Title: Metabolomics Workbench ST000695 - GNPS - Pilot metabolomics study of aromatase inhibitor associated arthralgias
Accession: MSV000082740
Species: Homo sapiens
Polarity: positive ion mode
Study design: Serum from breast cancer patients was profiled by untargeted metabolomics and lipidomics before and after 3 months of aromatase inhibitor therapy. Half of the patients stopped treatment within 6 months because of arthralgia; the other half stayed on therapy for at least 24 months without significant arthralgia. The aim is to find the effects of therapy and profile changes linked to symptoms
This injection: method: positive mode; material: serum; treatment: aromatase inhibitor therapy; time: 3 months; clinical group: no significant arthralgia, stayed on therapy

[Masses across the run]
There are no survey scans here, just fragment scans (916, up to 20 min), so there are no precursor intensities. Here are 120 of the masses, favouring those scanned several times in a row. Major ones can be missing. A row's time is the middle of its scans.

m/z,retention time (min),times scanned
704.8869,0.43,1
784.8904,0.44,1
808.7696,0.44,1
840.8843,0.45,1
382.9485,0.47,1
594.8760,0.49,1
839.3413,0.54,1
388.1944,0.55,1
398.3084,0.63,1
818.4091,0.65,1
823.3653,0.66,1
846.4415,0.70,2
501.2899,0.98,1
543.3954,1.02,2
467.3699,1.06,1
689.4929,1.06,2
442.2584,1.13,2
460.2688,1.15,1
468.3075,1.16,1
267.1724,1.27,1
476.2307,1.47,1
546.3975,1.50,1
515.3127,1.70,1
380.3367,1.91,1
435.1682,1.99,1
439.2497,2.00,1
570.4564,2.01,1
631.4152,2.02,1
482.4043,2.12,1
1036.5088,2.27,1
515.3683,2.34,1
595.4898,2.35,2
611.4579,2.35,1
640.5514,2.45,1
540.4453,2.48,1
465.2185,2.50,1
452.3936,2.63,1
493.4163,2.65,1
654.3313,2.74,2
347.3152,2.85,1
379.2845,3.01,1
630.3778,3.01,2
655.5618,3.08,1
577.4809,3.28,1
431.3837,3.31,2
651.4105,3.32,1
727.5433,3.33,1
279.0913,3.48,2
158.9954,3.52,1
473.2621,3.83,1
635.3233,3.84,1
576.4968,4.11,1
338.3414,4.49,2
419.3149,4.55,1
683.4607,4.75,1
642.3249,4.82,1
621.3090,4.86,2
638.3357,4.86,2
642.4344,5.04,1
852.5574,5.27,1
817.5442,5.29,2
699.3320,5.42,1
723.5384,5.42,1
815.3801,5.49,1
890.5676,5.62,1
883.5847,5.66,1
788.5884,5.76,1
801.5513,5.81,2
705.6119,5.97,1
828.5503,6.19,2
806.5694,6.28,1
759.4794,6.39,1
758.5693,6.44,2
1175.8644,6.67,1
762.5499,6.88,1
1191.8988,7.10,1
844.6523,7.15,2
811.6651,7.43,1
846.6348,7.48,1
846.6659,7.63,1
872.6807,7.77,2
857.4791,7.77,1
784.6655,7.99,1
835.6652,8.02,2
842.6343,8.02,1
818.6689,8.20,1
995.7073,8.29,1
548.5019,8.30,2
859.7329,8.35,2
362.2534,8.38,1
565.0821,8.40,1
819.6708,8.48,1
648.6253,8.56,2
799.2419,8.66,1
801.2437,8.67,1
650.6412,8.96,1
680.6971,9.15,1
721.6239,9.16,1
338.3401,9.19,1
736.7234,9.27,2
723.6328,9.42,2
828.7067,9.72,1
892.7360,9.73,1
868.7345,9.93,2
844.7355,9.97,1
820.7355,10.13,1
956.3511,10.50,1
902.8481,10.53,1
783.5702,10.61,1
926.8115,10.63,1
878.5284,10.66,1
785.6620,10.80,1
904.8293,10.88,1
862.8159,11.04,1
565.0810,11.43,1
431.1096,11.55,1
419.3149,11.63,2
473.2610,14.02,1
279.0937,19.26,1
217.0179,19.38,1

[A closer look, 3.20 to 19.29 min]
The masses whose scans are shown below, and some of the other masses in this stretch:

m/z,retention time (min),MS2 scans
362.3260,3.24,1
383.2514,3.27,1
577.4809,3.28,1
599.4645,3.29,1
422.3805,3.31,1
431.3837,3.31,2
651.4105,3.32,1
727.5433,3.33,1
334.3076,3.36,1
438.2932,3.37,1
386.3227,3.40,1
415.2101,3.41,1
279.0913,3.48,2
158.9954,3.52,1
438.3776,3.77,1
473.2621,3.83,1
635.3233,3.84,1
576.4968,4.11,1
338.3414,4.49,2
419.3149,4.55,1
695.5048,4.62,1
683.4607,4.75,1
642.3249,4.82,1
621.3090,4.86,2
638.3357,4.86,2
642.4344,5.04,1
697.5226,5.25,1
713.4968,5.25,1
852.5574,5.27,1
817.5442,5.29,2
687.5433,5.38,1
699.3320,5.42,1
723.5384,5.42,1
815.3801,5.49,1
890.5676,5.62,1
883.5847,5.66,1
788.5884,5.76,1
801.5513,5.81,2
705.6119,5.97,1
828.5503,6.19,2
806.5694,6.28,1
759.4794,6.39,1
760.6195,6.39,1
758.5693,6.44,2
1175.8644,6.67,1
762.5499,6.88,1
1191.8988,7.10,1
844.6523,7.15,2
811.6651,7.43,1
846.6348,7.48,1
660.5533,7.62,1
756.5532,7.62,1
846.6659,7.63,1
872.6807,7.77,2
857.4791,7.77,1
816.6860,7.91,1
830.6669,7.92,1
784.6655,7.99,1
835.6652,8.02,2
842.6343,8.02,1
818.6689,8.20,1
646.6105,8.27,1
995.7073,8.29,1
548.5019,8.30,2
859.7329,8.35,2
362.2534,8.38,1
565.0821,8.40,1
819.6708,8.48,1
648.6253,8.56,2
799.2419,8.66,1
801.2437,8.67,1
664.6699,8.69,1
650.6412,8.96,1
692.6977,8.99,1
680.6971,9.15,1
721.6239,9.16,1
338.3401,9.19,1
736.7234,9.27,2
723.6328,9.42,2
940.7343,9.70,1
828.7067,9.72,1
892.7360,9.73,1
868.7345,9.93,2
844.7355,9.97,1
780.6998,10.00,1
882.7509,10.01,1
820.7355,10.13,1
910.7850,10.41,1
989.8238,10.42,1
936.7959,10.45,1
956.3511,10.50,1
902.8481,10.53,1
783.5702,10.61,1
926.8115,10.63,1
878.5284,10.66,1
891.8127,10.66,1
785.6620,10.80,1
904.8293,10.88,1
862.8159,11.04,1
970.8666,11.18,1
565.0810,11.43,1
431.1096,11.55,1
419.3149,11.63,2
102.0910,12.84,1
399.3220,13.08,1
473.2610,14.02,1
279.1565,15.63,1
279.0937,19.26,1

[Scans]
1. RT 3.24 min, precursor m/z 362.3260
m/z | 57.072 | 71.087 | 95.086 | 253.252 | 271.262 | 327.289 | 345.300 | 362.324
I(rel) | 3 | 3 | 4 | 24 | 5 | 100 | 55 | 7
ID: Likely the lipid MG 17:0 (C20H40O4, [M+NH4]+). (p = 0.83).
Peak assignments:
- 362.324 = C20H44NO4+ (precursor)
- 345.300 = C20H41O4+ loss of NH3
- 327.289 = C20H39O3+ loss of H2O + NH3
- 271.262 = C17H35O2+ loss of C3H9NO2
- 253.252 = C17H33O+

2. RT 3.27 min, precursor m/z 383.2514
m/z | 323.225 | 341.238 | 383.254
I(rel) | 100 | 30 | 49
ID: Tentative composition C20H40KO4+. Another ion of the same compound would help confirm this. Some main peaks are unassigned, so the spectrum may be mixed.

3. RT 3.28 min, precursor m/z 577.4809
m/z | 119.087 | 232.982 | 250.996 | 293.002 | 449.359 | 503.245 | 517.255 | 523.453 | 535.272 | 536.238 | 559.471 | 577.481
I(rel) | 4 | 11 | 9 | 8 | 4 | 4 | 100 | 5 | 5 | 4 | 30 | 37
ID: Tentative composition C36H65O5+. A better scan would help confirm this. Some main peaks are unassigned, so the spectrum may be mixed.

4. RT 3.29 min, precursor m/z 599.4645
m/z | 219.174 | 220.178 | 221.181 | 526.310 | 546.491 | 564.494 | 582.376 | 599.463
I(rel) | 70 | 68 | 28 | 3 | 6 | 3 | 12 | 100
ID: Tentative composition C36H64NaO5+. Another ion of the same compound would help confirm this.

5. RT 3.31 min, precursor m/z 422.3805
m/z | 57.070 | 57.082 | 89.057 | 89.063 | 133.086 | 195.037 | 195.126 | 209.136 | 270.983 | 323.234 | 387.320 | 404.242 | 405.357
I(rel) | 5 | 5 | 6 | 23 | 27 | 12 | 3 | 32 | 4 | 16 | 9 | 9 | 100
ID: Neutral losses: NH3 to 405.357. Fragments with one fitting formula: 57.070 C4H9+.

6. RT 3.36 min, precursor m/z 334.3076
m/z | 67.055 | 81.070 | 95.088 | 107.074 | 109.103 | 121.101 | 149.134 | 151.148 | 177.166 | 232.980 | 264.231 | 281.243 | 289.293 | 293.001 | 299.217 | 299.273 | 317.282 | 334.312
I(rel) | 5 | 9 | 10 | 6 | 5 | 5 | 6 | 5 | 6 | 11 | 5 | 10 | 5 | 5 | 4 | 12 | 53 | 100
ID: Tentative composition C22H40NO+. A better scan would help confirm this. (p = 0.83).
Peak assignments:
- 334.312 = C22H40NO+ (precursor)
- 317.282 = C22H37O+ loss of NH3
- 299.273 = C22H35+ loss of H2O + NH3
- 264.231 = C17H30NO+ loss of C5H10
- 151.148 = C11H19+
- 149.134 = C11H17+
- 121.101 = C9H13+
- 81.070 = C6H9+
- 67.055 = C5H7+

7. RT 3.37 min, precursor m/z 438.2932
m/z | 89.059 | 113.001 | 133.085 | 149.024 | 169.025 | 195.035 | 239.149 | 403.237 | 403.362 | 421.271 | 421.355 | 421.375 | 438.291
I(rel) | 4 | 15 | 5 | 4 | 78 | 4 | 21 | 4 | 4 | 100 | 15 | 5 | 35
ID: Neutral losses: NH3 to 421.271. Formula candidates: C21H41N3NaO5+, score 0.75; C21H45NO6P+, score 0.23. If right, neutral C21H41N3O5, [M+Na]+. If C21H41N3NaO5+: assigned product ions: 421.271 C21H38N2NaO5+, 149.024 C8H5O3+.

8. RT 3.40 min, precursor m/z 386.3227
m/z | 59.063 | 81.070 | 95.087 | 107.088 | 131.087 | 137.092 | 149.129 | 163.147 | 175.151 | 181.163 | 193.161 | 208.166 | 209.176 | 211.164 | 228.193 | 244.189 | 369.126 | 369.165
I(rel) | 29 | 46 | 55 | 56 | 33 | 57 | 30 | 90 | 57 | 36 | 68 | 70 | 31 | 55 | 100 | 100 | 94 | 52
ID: Tentative composition C22H44NO4+. A better scan would help confirm this. Some main peaks are unassigned, so the spectrum may be mixed.

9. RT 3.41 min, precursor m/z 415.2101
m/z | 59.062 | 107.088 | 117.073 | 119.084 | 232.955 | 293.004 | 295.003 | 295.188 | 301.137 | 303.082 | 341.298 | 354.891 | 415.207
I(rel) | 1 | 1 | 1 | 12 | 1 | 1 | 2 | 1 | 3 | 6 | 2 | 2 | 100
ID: Tentative composition C22H32NaO6+. (p = 0.80).
Peak assignments:
- 415.207 = C22H32NaO6+ (precursor)
- 303.082 = C14H16NaO6+

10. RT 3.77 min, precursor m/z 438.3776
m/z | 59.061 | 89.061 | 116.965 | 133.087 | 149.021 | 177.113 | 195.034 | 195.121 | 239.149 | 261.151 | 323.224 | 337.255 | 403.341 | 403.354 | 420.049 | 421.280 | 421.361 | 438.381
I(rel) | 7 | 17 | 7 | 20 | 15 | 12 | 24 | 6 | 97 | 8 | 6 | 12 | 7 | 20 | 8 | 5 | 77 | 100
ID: Ion formula C23H52NO6+; adduct and structure open. A better scan would help confirm this.

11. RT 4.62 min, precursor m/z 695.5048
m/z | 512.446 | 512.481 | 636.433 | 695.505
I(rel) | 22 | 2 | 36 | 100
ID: Likely formula C37H73N2O6P ([M+Na]+, ion C37H73N2NaO6P+). (p = 0.98). Likely class: Sphingolipids.
Peak assignments:
- 695.505 = C37H73N2NaO6P+ (precursor)
- 636.433 = C34H64NNaO6P+ loss of C3H9N

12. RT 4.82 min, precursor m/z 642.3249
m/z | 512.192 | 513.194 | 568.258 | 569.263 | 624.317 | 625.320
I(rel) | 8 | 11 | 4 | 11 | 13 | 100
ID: Neutral losses: H2O to 624.317.

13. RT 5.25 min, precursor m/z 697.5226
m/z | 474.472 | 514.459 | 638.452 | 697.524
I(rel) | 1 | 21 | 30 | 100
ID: Lipid SM 32:1;O2 (C37H75N2O6P, [M+Na]+); chains and positions are not fixed. (p = 0.96).
Peak assignments:
- 697.524 = C37H75N2NaO6P+ (precursor)
- 638.452 = C34H66NNaO6P+ loss of C3H9N

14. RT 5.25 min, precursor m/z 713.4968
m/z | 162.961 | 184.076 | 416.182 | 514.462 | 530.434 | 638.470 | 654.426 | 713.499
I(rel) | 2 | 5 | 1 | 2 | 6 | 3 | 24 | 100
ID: Elutes with scan 13, and together they fit one molecule, C37H75N2O6P, as [M+Na]+ there and [M+K]+ here. Without that clue: Neutral losses: C3H9N to 654.426, C2H5NO2 to 638.470.

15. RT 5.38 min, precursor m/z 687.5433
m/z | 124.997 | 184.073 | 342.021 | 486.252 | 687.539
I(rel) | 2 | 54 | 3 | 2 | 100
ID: Level 3: SM 33:2;O2 | C38H75N2O6P | [M+H]+.
Peak assignments:
- 687.539 = C38H76N2O6P+ (precursor)
- 184.073 = C5H15NO4P+

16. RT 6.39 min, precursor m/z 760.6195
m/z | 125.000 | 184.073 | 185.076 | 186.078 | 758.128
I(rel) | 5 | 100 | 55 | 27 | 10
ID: ether phosphatidylcholine; PC O-35:1; C43H86NO7P; [M+H]+.
Peak assignments:
- 184.073 = C5H15NO4P+
- 125.000 = C2H6O4P+

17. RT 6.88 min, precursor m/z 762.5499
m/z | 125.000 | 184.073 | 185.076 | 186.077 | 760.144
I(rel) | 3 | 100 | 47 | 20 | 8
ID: Tentative composition C44H77NO7P+. (p = 0.78). Likely class: Glycerophospholipids.
Peak assignments:
- 184.073 = C5H15NO4P+

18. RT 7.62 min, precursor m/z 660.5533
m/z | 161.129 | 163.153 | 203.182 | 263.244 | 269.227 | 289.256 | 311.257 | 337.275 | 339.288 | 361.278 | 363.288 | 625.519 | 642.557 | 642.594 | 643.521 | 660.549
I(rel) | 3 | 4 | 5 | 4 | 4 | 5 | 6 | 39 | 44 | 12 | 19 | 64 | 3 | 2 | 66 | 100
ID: Formula only (level 4): ion C41H74NO5+; adduct uncertain.
Peak assignments:
- 625.519 = C41H69O4+ loss of H2O + NH3
- 363.288 = C23H39O3+
- 339.288 = C21H39O3+
- 337.275 = C21H37O3+
- 311.257 = C19H35O3+
- 269.227 = C20H29+

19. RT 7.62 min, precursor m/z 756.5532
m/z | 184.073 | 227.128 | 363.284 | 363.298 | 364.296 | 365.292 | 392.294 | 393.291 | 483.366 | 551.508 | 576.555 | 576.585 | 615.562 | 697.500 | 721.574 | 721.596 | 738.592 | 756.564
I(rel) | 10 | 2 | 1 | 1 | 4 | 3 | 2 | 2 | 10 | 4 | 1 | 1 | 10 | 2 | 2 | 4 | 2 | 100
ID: Fragments are those of a phosphatidylcholine. Mass fits PC 34:3, C42H78NO8P, as [M+H]+.
Peak assignments:
- 756.564 = C42H79NO8P+ (precursor)
- 576.555 = C41H70N+
- 364.296 = C19H43NO3P+
- 227.128 = C12H19O4+
- 184.073 = C5H15NO4P+

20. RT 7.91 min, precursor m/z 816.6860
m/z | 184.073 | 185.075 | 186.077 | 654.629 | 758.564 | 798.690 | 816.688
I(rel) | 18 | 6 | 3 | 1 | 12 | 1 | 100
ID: [M+H]+ of PC O-39:1, C47H94NO7P (rule-based lipid annotation).
Peak assignments:
- 816.688 = C47H95NO7P+ (precursor)
- 184.073 = C5H15NO4P+

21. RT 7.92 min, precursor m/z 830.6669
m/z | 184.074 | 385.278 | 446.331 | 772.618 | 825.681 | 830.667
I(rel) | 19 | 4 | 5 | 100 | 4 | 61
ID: Tentatively the lipid PC 39:1 (C47H92NO8P, [M+H]+). (p = 0.68).
Peak assignments:
- 830.667 = C47H93NO8P+ (precursor)
- 772.618 = C44H87NO7P+ loss of C3H6O
- 184.074 = C5H15NO4P+

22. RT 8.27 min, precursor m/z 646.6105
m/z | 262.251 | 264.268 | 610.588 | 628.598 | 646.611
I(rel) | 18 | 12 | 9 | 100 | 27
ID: Ion formula C42H80NO3+; adduct and structure open.

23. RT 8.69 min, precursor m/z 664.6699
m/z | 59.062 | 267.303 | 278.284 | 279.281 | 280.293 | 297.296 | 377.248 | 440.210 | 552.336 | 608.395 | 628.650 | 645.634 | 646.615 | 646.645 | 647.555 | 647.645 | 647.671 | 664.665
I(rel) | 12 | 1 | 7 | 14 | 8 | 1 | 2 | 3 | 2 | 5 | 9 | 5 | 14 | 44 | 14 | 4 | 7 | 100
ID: Neutral losses: 2 H2O to 628.650. Fragments with one fitting formula: 59.062 C2H7N2+.

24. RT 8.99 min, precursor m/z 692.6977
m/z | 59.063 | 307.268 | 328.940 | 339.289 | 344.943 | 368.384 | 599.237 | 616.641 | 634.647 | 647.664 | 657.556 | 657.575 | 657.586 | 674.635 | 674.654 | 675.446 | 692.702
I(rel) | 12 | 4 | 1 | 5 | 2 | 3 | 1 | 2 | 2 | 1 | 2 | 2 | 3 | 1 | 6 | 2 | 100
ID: Tentative composition C44H90N3O2+. Another ion of the same compound would help confirm this.

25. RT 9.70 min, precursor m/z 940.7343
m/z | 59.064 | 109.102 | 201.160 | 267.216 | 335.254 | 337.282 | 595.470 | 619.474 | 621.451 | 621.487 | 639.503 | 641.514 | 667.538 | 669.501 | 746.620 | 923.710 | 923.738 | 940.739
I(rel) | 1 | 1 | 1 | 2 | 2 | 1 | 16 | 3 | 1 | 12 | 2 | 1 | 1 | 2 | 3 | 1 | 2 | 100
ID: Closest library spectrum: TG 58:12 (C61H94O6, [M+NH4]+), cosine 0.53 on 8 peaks; too weak to name it.

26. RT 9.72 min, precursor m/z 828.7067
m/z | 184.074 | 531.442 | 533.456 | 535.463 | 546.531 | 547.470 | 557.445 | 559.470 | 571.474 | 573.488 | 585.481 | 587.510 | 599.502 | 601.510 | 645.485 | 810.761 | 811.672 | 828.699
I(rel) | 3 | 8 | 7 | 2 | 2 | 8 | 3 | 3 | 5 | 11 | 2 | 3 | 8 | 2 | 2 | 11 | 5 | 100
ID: Level 4: C52H94NO6+.
Peak assignments:
- 828.699 = C52H94NO6+ (precursor)
- 599.502 = C39H67O4+
- 587.510 = C38H67O4+
- 573.488 = C37H65O4+
- 571.474 = C37H63O4+
- 559.470 = C36H63O4+
- 547.470 = C35H63O4+
- 533.456 = C34H61O4+
- 531.442 = C34H59O4+

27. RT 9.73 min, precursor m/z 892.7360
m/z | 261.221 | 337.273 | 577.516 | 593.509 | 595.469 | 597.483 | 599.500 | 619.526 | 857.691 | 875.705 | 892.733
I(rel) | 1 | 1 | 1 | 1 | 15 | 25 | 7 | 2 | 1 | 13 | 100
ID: Ion formula C57H98NO6+; adduct and structure open. (p = 1.00). Likely class: Glycerolipids.
Peak assignments:
- 892.733 = C57H98NO6+ (precursor)
- 619.526 = C39H71O5+
- 599.500 = C39H67O4+
- 597.483 = C39H65O4+
- 595.469 = C39H63O4+
- 577.516 = C37H69O4+
- 337.273 = C21H37O3+

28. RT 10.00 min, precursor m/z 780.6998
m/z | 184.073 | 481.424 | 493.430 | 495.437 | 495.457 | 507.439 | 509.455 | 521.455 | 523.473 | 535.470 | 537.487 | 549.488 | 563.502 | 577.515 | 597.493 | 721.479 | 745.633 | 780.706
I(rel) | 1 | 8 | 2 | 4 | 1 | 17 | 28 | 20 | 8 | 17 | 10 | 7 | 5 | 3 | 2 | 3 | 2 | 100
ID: Likely formula C48H90O6 ([M+NH4]+, ion C48H94NO6+). (p = 0.97). Likely class: Glycerolipids.
Peak assignments:
- 780.706 = C48H94NO6+ (precursor)
- 577.515 = C37H69O4+
- 563.502 = C36H67O4+
- 549.488 = C35H65O4+
- 537.487 = C34H65O4+
- 535.470 = C34H63O4+
- 523.473 = C33H63O4+
- 521.455 = C33H61O4+
- 509.455 = C32H61O4+
- 507.439 = C32H59O4+
- 493.430 = C31H57O4+
- 481.424 = C30H57O4+

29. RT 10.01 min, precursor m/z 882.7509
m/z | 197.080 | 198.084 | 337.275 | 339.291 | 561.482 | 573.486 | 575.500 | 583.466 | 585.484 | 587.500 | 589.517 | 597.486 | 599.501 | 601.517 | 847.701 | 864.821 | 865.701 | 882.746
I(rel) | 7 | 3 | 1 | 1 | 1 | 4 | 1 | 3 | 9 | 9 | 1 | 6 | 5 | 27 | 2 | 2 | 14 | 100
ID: Lipid: TG 53:6 (C56H96O6, [M+NH4]+).
Peak assignments:
- 882.746 = C56H100NO6+ (precursor)
- 601.517 = C39H69O4+
- 599.501 = C39H67O4+
- 597.486 = C39H65O4+
- 589.517 = C38H69O4+
- 587.500 = C38H67O4+
- 585.484 = C38H65O4+
- 573.486 = C37H65O4+
- 337.275 = C21H37O3+
- 197.080 = C10H13O4+

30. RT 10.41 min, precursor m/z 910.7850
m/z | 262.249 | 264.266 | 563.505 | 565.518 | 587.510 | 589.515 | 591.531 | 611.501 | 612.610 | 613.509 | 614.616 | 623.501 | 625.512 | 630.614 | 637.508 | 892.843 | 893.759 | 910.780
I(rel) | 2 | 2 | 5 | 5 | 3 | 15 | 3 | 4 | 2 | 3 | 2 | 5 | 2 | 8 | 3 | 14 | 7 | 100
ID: Ion formula C58H104NO6+; adduct and structure open. (p = 0.99). Likely class: Glycerolipids.
Peak assignments:
- 910.780 = C58H104NO6+ (precursor)
- 893.759 = C58H101O6+ loss of NH3
- 630.614 = C42H80NO2+
- 623.501 = C41H67O4+
- 612.610 = C42H78NO+
- 611.501 = C40H67O4+
- 591.531 = C38H71O4+
- 589.515 = C38H69O4+
- 587.510 = C38H67O4+
- 565.518 = C36H69O4+
- 563.505 = C36H67O4+

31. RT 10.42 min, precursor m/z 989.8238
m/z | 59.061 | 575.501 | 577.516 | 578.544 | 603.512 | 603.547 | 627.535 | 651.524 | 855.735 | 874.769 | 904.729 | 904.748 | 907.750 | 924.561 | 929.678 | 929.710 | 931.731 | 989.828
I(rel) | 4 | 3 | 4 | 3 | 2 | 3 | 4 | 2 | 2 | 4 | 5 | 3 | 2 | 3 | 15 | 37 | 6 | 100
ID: Tentative composition C63H109N2O6+. Another ion of the same compound would help confirm this.

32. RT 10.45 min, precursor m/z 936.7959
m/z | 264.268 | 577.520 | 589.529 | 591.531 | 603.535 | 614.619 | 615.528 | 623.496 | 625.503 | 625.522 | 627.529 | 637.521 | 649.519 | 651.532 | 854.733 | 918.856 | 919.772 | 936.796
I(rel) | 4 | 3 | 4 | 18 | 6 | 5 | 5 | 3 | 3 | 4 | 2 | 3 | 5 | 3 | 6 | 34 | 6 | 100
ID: Ion formula C60H106NO6+; adduct and structure open. (p = 0.93). Likely class: Glycerolipids.
Peak assignments:
- 936.796 = C60H106NO6+ (precursor)
- 919.772 = C60H103O6+ loss of NH3
- 854.733 = C58H96NO3+
- 651.532 = C43H71O4+
- 649.519 = C43H69O4+
- 637.521 = C42H69O4+
- 625.522 = C41H69O4+
- 614.619 = C42H80NO+
- 603.535 = C39H71O4+
- 591.531 = C38H71O4+
- 577.520 = C37H69O4+
- 264.268 = C18H34N+

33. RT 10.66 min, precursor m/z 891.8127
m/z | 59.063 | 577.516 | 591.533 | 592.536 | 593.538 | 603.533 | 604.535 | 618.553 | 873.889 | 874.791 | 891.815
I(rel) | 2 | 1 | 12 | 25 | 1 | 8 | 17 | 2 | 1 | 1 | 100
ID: Tentative composition C56H108NO6+. What was isolated is the M+1 isotope of that ion. (p = 0.56)

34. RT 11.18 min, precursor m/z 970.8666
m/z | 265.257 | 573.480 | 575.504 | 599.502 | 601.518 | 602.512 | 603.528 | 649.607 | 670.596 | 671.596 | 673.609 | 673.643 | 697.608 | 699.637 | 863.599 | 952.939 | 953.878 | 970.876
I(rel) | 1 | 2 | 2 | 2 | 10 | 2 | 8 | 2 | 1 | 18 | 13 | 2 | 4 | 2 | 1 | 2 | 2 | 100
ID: Tentative composition C62H116NO6+. A better scan would help confirm this. (p = 0.65).
Peak assignments:
- 970.876 = C62H116NO6+ (precursor)
- 697.608 = C46H81O4+
- 673.609 = C44H81O4+
- 671.596 = C44H79O4+
- 670.596 = C40H80NO6+
- 602.512 = C38H68NO4+
- 601.518 = C39H69O4+
- 599.502 = C39H67O4+
- 575.504 = C37H67O4+

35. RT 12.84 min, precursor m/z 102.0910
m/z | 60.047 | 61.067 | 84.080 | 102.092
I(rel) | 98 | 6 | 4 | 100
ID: Tentative composition C5H12NO+.

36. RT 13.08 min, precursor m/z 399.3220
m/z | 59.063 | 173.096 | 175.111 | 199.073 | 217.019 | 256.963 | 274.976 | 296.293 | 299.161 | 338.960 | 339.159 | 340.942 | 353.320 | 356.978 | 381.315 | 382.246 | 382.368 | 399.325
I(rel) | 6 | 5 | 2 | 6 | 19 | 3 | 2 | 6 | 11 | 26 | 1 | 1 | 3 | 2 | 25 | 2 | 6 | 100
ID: Neutral losses: H2O to 381.315, CH2O2 to 353.320.

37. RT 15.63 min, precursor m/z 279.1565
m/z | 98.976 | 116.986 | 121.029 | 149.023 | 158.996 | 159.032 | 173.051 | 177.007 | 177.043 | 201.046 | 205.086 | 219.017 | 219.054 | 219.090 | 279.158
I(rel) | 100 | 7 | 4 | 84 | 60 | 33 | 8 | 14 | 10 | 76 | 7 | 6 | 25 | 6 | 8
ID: Reads as calcium adduct ion (CaC10H27N2O4+). (p = 0.73)

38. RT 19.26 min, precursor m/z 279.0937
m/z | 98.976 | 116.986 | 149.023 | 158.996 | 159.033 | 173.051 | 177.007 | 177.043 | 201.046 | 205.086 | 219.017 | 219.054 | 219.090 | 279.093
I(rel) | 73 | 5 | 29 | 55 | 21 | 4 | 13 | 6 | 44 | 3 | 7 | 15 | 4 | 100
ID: Ion formula C18H16OP+; adduct and structure open. Some main peaks are unassigned, so the spectrum may be mixed.

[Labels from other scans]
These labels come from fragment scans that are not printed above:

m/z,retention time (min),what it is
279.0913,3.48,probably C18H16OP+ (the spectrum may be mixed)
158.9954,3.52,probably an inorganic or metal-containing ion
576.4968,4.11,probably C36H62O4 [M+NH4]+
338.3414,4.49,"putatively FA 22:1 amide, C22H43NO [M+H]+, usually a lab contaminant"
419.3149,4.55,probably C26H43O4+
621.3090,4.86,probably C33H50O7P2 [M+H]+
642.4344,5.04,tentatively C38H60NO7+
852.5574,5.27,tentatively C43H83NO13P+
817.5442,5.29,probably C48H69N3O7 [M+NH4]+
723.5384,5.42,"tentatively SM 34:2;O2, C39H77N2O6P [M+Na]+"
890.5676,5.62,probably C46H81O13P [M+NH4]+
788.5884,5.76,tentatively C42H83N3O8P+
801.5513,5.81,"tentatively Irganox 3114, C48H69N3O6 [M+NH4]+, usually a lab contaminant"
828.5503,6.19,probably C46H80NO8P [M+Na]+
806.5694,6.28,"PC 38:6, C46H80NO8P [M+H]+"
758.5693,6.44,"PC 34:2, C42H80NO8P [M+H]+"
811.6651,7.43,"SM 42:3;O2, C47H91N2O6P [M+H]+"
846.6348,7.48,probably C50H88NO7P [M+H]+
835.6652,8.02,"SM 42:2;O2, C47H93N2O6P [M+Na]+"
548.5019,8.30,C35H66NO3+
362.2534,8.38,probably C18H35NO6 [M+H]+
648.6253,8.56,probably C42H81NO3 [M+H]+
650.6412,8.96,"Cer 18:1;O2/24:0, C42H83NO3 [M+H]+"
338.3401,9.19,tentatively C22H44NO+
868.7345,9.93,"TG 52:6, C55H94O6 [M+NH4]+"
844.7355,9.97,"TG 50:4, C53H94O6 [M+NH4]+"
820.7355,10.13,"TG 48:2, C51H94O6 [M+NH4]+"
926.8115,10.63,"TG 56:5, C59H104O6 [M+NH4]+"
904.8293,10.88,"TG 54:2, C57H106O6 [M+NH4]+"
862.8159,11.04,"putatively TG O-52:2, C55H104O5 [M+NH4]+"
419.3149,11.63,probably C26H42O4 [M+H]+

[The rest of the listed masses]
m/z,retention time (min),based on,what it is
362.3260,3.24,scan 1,"likely MG 17:0, C20H40O4 [M+NH4]+"
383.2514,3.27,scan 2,tentatively C20H40KO4+ (the spectrum may be mixed)
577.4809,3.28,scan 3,tentatively C36H65O5+ (the spectrum may be mixed)
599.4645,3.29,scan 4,tentatively C36H64NaO5+
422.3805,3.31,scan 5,unknown
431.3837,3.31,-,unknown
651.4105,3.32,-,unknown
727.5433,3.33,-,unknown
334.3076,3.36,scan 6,tentatively C22H40NO+
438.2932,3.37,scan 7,unknown
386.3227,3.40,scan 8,tentatively C22H44NO4+ (the spectrum may be mixed)
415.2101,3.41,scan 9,tentatively C22H32NaO6+
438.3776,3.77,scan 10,probably C23H52NO6+
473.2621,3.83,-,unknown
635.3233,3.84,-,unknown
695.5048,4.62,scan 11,probably C37H73N2O6P [M+Na]+
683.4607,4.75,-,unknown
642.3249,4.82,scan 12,unknown
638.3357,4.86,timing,probably [M+NH4]+ of the molecule that gives 621.3090 (C33H50O7P2)
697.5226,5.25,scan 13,"SM 32:1;O2, C37H75N2O6P [M+Na]+"
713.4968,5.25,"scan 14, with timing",probably [M+K]+ of the molecule that gives 697.5226 (SM 32:1;O2)
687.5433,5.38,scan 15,"SM 33:2;O2, C38H75N2O6P [M+H]+"
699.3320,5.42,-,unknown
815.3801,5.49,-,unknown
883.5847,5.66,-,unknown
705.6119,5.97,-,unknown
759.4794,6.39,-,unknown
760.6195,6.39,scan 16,"PC O-35:1, C43H86NO7P [M+H]+"
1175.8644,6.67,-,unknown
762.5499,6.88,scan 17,tentatively C44H77NO7P+
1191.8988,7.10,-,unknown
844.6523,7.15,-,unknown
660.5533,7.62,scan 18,C41H74NO5+
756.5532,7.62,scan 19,"PC 34:3, C42H78NO8P [M+H]+"
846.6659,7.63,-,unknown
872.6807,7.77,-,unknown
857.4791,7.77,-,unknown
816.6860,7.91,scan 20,"PC O-39:1, C47H94NO7P [M+H]+"
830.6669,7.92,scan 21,"tentatively PC 39:1, C47H92NO8P [M+H]+"
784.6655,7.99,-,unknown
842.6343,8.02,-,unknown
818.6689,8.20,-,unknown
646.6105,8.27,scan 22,probably C42H80NO3+
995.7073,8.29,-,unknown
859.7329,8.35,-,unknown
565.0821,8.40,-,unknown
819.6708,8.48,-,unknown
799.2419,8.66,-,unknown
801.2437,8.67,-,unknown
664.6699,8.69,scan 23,unknown
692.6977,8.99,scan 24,tentatively C44H90N3O2+
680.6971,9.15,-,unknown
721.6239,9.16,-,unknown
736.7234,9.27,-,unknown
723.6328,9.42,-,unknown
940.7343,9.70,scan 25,unknown
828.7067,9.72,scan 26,C52H94NO6+
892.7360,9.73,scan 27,C57H98NO6+
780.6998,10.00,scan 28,probably C48H90O6 [M+NH4]+
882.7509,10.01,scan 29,"TG 53:6, C56H96O6 [M+NH4]+"
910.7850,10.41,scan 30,C58H104NO6+
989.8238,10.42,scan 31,tentatively C63H109N2O6+
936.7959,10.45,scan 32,C60H106NO6+
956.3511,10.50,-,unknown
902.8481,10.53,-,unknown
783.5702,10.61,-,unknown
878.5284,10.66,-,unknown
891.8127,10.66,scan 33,perhaps an isotope peak of C56H108NO6+
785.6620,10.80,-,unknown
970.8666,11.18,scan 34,tentatively C62H116NO6+
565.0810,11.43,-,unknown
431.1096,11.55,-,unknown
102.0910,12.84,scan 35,tentatively C5H12NO+
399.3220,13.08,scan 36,unknown
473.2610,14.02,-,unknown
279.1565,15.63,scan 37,probably a calcium adduct ion
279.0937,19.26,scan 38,probably C18H16OP+ (the spectrum may be mixed)

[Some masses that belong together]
- At 4.86 min, 2 masses probably come from one molecule, C33H50O7P2: 621.3090 [M+H]+ and 638.3357 [M+NH4]+.
- At 5.25 min, 2 masses probably come from one molecule, SM 32:1;O2 (C37H75N2O6P): 697.5226 [M+Na]+ and 713.4968 [M+K]+.